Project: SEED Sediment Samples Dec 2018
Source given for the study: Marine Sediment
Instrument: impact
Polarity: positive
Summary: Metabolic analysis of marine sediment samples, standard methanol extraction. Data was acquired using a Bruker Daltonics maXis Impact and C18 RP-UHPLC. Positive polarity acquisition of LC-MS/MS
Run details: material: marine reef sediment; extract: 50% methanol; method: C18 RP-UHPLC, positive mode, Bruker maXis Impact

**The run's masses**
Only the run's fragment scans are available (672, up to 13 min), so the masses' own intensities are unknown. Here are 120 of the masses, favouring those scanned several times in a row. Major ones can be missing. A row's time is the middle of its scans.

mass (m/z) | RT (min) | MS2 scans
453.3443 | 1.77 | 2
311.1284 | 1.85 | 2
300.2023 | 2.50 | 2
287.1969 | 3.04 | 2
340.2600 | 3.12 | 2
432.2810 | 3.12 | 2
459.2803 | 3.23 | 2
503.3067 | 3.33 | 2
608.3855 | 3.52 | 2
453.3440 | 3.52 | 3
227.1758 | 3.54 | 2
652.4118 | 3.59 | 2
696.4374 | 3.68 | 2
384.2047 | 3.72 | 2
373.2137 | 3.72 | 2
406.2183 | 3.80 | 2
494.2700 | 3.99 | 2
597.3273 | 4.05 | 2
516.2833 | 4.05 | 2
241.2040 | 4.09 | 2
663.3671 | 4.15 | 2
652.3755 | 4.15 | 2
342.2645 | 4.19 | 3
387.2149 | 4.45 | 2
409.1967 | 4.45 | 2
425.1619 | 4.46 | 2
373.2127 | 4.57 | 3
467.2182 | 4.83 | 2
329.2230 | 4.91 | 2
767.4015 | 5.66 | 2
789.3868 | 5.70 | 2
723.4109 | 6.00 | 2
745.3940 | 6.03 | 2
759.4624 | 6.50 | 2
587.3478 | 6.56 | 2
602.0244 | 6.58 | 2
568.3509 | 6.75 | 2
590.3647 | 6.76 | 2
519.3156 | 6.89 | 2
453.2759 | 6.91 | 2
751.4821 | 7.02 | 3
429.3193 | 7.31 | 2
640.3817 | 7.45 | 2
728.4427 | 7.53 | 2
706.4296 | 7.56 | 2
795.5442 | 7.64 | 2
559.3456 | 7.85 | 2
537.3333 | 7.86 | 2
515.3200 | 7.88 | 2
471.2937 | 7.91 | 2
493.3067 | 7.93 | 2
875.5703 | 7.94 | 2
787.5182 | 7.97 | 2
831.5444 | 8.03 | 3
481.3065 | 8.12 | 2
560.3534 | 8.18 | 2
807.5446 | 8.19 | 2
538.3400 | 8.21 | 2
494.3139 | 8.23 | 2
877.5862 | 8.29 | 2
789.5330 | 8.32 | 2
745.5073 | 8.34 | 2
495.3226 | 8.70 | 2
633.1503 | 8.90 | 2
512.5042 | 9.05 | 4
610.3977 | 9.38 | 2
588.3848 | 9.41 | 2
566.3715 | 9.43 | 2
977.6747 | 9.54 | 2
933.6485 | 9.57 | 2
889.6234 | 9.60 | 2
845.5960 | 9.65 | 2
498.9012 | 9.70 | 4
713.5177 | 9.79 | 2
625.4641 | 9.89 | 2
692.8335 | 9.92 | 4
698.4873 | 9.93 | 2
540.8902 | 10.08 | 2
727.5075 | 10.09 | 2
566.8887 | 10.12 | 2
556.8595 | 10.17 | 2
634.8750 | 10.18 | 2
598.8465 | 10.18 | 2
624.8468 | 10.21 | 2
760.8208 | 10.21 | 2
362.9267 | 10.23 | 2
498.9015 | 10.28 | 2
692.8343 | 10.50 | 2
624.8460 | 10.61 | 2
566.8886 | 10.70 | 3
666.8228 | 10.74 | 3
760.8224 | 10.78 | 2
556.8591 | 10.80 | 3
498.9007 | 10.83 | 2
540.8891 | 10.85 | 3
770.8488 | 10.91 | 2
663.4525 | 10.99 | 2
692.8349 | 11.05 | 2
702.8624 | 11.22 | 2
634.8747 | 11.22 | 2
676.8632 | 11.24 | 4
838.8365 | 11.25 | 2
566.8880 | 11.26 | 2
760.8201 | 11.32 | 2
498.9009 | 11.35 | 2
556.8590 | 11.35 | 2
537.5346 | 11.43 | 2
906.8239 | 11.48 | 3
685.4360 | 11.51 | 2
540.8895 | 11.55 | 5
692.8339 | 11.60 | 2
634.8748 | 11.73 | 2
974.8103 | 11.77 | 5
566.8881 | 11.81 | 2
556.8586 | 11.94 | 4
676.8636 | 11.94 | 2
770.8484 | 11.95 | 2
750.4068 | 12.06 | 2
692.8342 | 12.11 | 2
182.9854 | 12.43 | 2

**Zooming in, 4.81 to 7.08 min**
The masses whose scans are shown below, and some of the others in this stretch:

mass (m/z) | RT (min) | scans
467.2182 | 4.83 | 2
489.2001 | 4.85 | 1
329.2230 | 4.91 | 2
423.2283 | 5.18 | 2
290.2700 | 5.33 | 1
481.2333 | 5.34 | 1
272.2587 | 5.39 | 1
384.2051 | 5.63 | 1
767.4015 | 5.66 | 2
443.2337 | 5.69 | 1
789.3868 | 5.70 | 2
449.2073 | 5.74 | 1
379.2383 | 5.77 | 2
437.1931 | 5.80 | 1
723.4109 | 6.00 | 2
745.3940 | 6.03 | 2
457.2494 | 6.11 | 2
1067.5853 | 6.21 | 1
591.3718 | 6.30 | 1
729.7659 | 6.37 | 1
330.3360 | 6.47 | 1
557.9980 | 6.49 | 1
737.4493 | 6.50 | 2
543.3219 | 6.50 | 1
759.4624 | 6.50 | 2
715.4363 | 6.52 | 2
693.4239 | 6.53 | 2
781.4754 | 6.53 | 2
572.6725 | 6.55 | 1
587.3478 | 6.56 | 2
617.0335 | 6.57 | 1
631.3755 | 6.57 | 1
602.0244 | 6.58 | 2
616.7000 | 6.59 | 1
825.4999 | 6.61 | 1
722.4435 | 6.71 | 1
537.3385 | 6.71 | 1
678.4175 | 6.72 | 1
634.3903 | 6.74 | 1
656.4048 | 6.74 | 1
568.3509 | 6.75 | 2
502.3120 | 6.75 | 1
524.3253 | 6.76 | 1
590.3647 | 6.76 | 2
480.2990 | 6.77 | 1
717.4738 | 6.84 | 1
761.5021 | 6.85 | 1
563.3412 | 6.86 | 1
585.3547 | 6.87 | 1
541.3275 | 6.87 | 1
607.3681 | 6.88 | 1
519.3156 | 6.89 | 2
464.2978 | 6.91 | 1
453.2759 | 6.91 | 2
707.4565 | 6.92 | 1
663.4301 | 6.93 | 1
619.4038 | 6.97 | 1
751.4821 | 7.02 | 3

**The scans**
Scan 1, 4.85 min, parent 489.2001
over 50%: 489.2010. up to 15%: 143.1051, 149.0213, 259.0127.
Ion formula probably C26H30N2NaO6+. This scan alone may not settle the call.
Peak assignments: m/z 489.2010 C26H30N2NaO6+ precursor; m/z 149.0213 C6H6NaO3+

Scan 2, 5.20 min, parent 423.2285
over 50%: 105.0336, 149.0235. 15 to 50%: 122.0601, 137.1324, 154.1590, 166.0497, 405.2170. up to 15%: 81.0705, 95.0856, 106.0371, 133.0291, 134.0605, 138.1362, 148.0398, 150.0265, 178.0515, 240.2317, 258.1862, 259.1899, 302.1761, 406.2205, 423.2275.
Likely formula C25H30N2O4 ([M+H]+, ion C25H31N2O4+).
Peak assignments: m/z 423.2275 C25H31N2O4+ precursor; m/z 405.2170 C25H29N2O3+ (loss of H2O); m/z 166.0497 C8H8NO3+; m/z 154.1590 C10H20N+; m/z 149.0235 C8H5O3+; m/z 148.0398 C8H6NO2+; m/z 137.1324 C10H17+; m/z 134.0605 C8H8NO+; m/z 122.0601 C7H8NO+; m/z 105.0336 C7H5O+; m/z 95.0856 C7H11+; m/z 81.0705 C6H9+

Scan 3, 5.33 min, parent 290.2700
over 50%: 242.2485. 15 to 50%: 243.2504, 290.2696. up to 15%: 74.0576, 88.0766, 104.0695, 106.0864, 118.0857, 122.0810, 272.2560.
Likely formula C16H35NO3 ([M+H]+, ion C16H36NO3+).
Candidates for C16H35NO3 [M+H]+, with the chance of each: N,N-bis(2-hydroxyethyl)dodecan-1-amine oxide, CCCCCCCCCCCC[N+]([O-])(CCO)CCO 0.46; something else 0.54
Peak assignments: m/z 290.2696 C16H36NO3+ precursor; m/z 242.2485 C15H32NO+ (loss of CH4O2); m/z 122.0810 C4H12NO3+; m/z 118.0857 C5H12NO2+; m/z 88.0766 C4H10NO+

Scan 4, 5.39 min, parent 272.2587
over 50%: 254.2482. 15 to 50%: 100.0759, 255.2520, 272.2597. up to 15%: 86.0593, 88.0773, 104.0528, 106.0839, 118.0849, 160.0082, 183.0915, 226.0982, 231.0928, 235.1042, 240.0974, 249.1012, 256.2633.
Ion formula probably C16H34NO2+. This scan alone may not settle the call.
Peak assignments: m/z 272.2597 C16H34NO2+ precursor; m/z 254.2482 C16H32NO+ (loss of H2O); m/z 100.0759 C5H10NO+; m/z 86.0593 C4H8NO+

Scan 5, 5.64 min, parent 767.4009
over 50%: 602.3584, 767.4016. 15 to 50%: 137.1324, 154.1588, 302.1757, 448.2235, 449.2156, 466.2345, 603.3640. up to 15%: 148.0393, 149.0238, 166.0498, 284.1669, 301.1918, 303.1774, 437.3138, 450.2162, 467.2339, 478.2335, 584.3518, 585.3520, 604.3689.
Likely formula C44H54N4O8 ([M+H]+, ion C44H55N4O8+).
Peak assignments: m/z 767.4016 C44H55N4O8+ precursor; m/z 602.3584 C36H48N3O5+; m/z 585.3520 C33H49N2O7+; m/z 584.3518 C41H46NO2+; m/z 478.2335 C27H32N3O5+; m/z 467.2339 C30H31N2O3+; m/z 449.2156 C24H33O8+; m/z 448.2235 C26H30N3O4+; m/z 302.1757 C18H24NO3+; m/z 301.1918 C18H25N2O2+; m/z 166.0498 C8H8NO3+; m/z 154.1588 C10H20N+; m/z 149.0238 C8H5O3+; m/z 148.0393 C8H6NO2+; m/z 137.1324 C10H17+

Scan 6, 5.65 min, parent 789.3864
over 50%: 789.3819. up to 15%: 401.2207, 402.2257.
Likely formula C44H54N4O8 ([M+Na]+, ion C44H54N4NaO8+). Another ion of the same compound would help confirm this.

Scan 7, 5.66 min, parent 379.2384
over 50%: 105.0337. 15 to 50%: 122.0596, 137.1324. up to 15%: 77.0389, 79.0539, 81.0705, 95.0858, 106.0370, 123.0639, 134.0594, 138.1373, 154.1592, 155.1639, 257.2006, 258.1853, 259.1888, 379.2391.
[M+H]+ of C24H30N2O2; best candidate, uncertain: N-[(5-benzamido-1,3,3-trimethylcyclohexyl)methyl]benzamide, CC1(C)CC(NC(=O)c2ccccc2)CC(C)(CNC(=O)c2ccccc2)C1.
Candidates for C24H30N2O2 [M+H]+, with the chance of each: N-[(5-benzamido-1,3,3-trimethylcyclohexyl)methyl]benzamide, CC1(C)CC(NC(=O)c2ccccc2)CC(C)(CNC(=O)c2ccccc2)C1 0.65; N-[4-(2-benzamidopropan-2-yl)-1-methylcyclohexyl]benzamide, CC1(NC(=O)c2ccccc2)CCC(C(C)(C)NC(=O)c2ccccc2)CC1 0.04; something else 0.31
Peak assignments: m/z 379.2391 C24H31N2O2+ precursor; m/z 258.1853 C17H24NO+; m/z 154.1592 C10H20N+; m/z 137.1324 C10H17+; m/z 134.0594 C8H8NO+; m/z 122.0596 C7H8NO+; m/z 105.0337 C7H5O+; m/z 95.0858 C7H11+; m/z 81.0705 C6H9+

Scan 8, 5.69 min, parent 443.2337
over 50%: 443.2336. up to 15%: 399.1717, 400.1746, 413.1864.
Composition C28H31N2O3+; not identified further.

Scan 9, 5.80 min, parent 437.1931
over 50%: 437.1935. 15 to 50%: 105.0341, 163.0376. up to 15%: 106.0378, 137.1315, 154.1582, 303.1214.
Ion formula probably C24H30NaO6+.

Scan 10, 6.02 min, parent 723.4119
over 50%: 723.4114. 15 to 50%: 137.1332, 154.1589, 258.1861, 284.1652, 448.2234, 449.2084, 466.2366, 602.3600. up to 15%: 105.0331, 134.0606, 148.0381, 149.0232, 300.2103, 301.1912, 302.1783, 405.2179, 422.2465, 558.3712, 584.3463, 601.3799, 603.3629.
Likely formula C43H54N4O6 ([M+H]+, ion C43H55N4O6+).
Peak assignments: m/z 723.4114 C43H55N4O6+ precursor; m/z 601.3799 C41H49N2O2+; m/z 584.3463 C36H46N3O4+; m/z 558.3712 C40H48NO+; m/z 466.2366 C31H32NO3+; m/z 449.2084 C29H27N3O2+•; m/z 448.2234 C26H30N3O4+; m/z 422.2465 C30H32NO+; m/z 405.2179 C25H29N2O3+; m/z 302.1783 C21H22N2+•; m/z 301.1912 C18H25N2O2+; m/z 284.1652 C18H22NO2+; m/z 154.1589 C10H20N+; m/z 149.0232 C8H5O3+; m/z 148.0381 C6H4N4O+•; m/z 137.1332 C10H17+; m/z 134.0606 C8H8NO+; m/z 105.0331 C7H5O+

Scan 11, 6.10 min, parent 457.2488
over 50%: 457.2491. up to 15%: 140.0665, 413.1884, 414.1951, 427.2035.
Composition C29H33N2O3+; not identified further. This scan alone may not settle the call.

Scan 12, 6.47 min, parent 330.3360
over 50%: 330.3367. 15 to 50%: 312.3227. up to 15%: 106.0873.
Composition C20H44NO2+; not identified further. This scan alone may not settle the call.

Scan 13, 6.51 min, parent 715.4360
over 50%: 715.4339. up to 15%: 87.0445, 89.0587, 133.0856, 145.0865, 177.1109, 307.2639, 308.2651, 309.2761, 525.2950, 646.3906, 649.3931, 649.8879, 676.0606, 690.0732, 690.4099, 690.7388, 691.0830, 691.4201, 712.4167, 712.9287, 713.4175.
Small ions: 133.0856 C6H13O3+, 87.0445 C4H7O2+. Commonly read as 133.0856 (polyethylene glycol unit), though other structures fit. No formula scored well. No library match.

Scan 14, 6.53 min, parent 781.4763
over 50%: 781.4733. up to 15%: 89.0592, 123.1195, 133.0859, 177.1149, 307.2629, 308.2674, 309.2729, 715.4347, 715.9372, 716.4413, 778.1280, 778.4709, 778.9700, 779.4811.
Ion formula probably C42H69O13+. This scan alone may not settle the call.
Candidates for C42H68O13 [M+H]+, with the chance of each: Saikosaponin A, CC1OC(OC2CCC3(C)C(CCC4(C)C3C=CC35OCC6(CCC(C)(C)CC63)C(O)CC45C)C2(C)CO)C(O)C(OC2OC(CO)C(O)C(O)C2O)C1O 0.29; something else 0.71
Peak assignments: m/z 781.4733 C42H69O13+ precursor; m/z 307.2629 C20H35O2+; m/z 133.0859 C6H13O3+; m/z 89.0592 C4H9O2+

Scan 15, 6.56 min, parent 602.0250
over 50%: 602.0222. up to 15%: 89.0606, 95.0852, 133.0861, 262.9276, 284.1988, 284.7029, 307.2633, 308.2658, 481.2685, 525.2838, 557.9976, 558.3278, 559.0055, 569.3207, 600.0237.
Small ions: 133.0861 C6H13O3+, 95.0852 C7H11+. Commonly read as 133.0861 (polyethylene glycol unit), though other structures fit. No formula scored well. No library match.

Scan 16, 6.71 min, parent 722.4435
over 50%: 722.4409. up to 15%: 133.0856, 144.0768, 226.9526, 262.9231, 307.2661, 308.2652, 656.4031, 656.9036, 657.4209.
Small ions: 144.0768 C5H10N3O2+, 133.0856 C6H13O3+. Commonly read as 133.0856 (polyethylene glycol unit), though other structures fit. No formula scored well. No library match.

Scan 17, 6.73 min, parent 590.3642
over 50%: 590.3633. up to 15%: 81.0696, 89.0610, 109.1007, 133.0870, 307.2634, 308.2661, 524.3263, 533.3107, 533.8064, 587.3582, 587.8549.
Small ions: 109.1007 C8H13+, 81.0696 C6H9+. No formula scored well. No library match.

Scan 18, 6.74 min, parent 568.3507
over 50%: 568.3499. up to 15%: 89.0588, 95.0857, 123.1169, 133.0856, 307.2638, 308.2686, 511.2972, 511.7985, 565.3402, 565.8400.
Small ions: 133.0856 C6H13O3+, 123.1169 C9H15+, 95.0857 C7H11+. Commonly read as 133.0856 (polyethylene glycol unit), though other structures fit. No formula scored well. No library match.

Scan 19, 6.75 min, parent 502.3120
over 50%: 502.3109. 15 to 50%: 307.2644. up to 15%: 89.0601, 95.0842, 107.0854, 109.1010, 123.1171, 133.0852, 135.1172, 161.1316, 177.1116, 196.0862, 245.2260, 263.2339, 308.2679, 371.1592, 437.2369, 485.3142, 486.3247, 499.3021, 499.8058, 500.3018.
Small ions: 135.1172 C10H15+, 123.1171 C9H15+, 109.1010 C8H13+, 107.0854 C8H11+, 89.0601 C4H9O2+. Commonly read as 89.0601 (polyethylene glycol unit), though other structures fit. No formula scored well. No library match.

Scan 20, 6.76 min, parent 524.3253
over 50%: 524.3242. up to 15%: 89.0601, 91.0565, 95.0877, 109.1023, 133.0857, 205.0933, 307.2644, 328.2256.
Small ions: 133.0857 C6H13O3+, 89.0601 C4H9O2+. Commonly read as 133.0857 (polyethylene glycol unit), 89.0601 (polyethylene glycol unit), though other structures fit. No formula scored well. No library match.

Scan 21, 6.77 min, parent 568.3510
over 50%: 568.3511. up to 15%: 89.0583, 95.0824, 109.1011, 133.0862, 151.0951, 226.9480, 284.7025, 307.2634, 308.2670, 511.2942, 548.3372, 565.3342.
Small ions: 133.0862 C6H13O3+, 109.1011 C8H13+. Commonly read as 133.0862 (polyethylene glycol unit), though other structures fit. No formula scored well. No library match.

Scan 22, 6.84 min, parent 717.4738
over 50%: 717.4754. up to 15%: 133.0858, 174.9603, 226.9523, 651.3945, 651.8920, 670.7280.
Ion formula probably C44H66N2O4P+. This scan alone may not settle the call.

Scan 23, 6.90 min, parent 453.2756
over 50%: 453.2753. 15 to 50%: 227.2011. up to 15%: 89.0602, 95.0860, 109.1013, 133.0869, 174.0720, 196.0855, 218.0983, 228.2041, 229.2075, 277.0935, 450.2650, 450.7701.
[M+H]+ of C27H36N2O4; best candidate, uncertain: Repaglinide, CCOc1cc(CC(=O)NC(CC(C)C)c2ccccc2N2CCCCC2)ccc1C(=O)O. This scan alone may not settle the call.
Candidates for C27H36N2O4 [M+H]+, with the chance of each: Repaglinide, CCOc1cc(CC(=O)NC(CC(C)C)c2ccccc2N2CCCCC2)ccc1C(=O)O 0.55; something else 0.45
Peak assignments: m/z 453.2753 C27H37N2O4+ precursor; m/z 227.2011 C14H27O2+

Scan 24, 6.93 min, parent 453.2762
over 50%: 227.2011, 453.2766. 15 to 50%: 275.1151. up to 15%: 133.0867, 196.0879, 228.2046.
[M+H]+ of C27H36N2O4; best candidate, uncertain: Repaglinide, CCOc1cc(CC(=O)NC(CC(C)C)c2ccccc2N2CCCCC2)ccc1C(=O)O. This scan alone may not settle the call.
Candidates for C27H36N2O4 [M+H]+, with the chance of each: Repaglinide, CCOc1cc(CC(=O)NC(CC(C)C)c2ccccc2N2CCCCC2)ccc1C(=O)O 0.54; something else 0.46
Peak assignments: m/z 453.2766 C27H37N2O4+ precursor; m/z 275.1151 C15H17NO4+•; m/z 227.2011 C14H27O2+; m/z 196.0879 C14H12O+•

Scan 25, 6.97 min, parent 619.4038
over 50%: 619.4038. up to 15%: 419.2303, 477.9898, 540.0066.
Ion formula probably C30H60NaO11+. This scan alone may not settle the call.

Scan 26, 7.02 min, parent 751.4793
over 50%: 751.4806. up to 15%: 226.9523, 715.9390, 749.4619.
Ion formula probably C36H72NaO14+. This scan alone may not settle the call.

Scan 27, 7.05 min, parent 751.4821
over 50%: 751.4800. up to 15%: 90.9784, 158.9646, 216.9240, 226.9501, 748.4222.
Ion formula probably C36H72NaO14+. This scan alone may not settle the call.

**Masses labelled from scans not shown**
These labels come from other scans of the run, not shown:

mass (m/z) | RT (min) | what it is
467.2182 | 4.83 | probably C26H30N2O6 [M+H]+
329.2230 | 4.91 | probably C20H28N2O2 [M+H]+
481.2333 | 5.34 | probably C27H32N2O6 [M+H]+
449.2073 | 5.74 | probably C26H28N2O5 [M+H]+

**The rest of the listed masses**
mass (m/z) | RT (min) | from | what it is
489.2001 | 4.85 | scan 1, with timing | probably [M+Na]+ of the molecule that gives 467.2182 (C26H30N2O6)
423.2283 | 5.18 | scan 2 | probably C25H30N2O4 [M+H]+
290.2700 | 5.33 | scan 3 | probably C16H35NO3 [M+H]+
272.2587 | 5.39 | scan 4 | tentatively C16H34NO2+
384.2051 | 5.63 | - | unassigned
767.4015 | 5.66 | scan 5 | probably C44H54N4O8 [M+H]+
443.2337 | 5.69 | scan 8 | probably C28H31N2O3+
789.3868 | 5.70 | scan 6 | probably C44H54N4O8 [M+Na]+
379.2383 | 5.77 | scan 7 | tentatively N-[(5-benzamido-1,3,3-trimethylcyclohexyl)methyl]benzamide, C24H30N2O2 [M+H]+, usually a lab contaminant
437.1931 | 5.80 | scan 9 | tentatively C24H30NaO6+
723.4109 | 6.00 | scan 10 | probably C43H54N4O6 [M+H]+
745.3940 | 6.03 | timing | probably [M+Na]+ of the molecule that gives 723.4109 (C43H54N4O6)
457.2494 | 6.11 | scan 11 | probably C29H33N2O3+
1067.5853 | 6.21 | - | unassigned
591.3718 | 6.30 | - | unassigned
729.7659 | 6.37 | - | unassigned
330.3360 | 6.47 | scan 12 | probably C20H44NO2+
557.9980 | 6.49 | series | probably a PEG-type polymer or detergent, in a series with steps of C2H4O
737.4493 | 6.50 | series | probably a PEG-type polymer or detergent, in a series with steps of C2H4O
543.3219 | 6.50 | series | probably a PEG-type polymer or detergent, in a series with steps of C2H4O
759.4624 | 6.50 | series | probably a PEG-type polymer or detergent, in a series with steps of C2H4O
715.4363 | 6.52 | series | probably a PEG-type polymer or detergent, in a series with steps of C2H4O
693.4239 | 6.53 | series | probably a PEG-type polymer or detergent, in a series with steps of C2H4O
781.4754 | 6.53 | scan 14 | tentatively C42H69O13+, in a PEG-type series, so probably a contaminant
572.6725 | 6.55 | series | probably a PEG-type polymer or detergent, in a series with steps of C2H4O
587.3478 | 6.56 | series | probably a PEG-type polymer or detergent, in a series with steps of C2H4O
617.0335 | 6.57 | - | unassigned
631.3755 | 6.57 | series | probably a PEG-type polymer or detergent, in a series with steps of C2H4O
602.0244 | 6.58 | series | probably a PEG-type polymer or detergent, in a series with steps of C2H4O
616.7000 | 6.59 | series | probably a PEG-type polymer or detergent, in a series with steps of C2H4O
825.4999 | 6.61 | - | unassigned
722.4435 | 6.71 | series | probably a PEG-type polymer or detergent, in a series with steps of C2H4O
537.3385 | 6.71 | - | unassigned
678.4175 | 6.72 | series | probably a PEG-type polymer or detergent, in a series with steps of C2H4O
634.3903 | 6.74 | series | probably a PEG-type polymer or detergent, in a series with steps of C2H4O
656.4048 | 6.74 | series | probably a PEG-type polymer or detergent, in a series with steps of C2H4O
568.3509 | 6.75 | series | probably a PEG-type polymer or detergent, in a series with steps of C2H4O
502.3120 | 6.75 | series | probably a PEG-type polymer or detergent, in a series with steps of C2H4O
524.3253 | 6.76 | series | probably a PEG-type polymer or detergent, in a series with steps of C2H4O
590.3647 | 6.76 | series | probably a PEG-type polymer or detergent, in a series with steps of C2H4O
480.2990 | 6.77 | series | probably a PEG-type polymer or detergent, in a series with steps of C2H4O
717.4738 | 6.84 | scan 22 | tentatively C44H66N2O4P+
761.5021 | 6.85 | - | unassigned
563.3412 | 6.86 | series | probably a PEG-type polymer or detergent, in a series with steps of C2H4O
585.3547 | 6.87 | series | probably a PEG-type polymer or detergent, in a series with steps of C2H4O
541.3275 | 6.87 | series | probably a PEG-type polymer or detergent, in a series with steps of C2H4O
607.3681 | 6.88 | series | probably a PEG-type polymer or detergent, in a series with steps of C2H4O
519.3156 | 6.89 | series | probably a PEG-type polymer or detergent, in a series with steps of C2H4O
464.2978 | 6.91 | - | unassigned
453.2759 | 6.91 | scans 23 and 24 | tentatively Repaglinide, C27H36N2O4 [M+H]+
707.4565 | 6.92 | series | probably a PEG-type polymer or detergent, in a series with steps of C2H4O
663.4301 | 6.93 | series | probably a PEG-type polymer or detergent, in a series with steps of C2H4O
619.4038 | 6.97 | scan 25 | tentatively C30H60NaO11+, in a PEG-type series, so probably a contaminant
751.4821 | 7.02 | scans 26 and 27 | tentatively C36H72NaO14+, in a PEG-type series, so probably a contaminant

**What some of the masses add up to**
- At 4.83 min, 2 masses probably come from one molecule, C26H30N2O6: 467.2182 [M+H]+ and 489.2001 [M+Na]+.
- At 6.00 min, 2 masses probably come from one molecule, C43H54N4O6: 723.4109 [M+H]+ and 745.3940 [M+Na]+.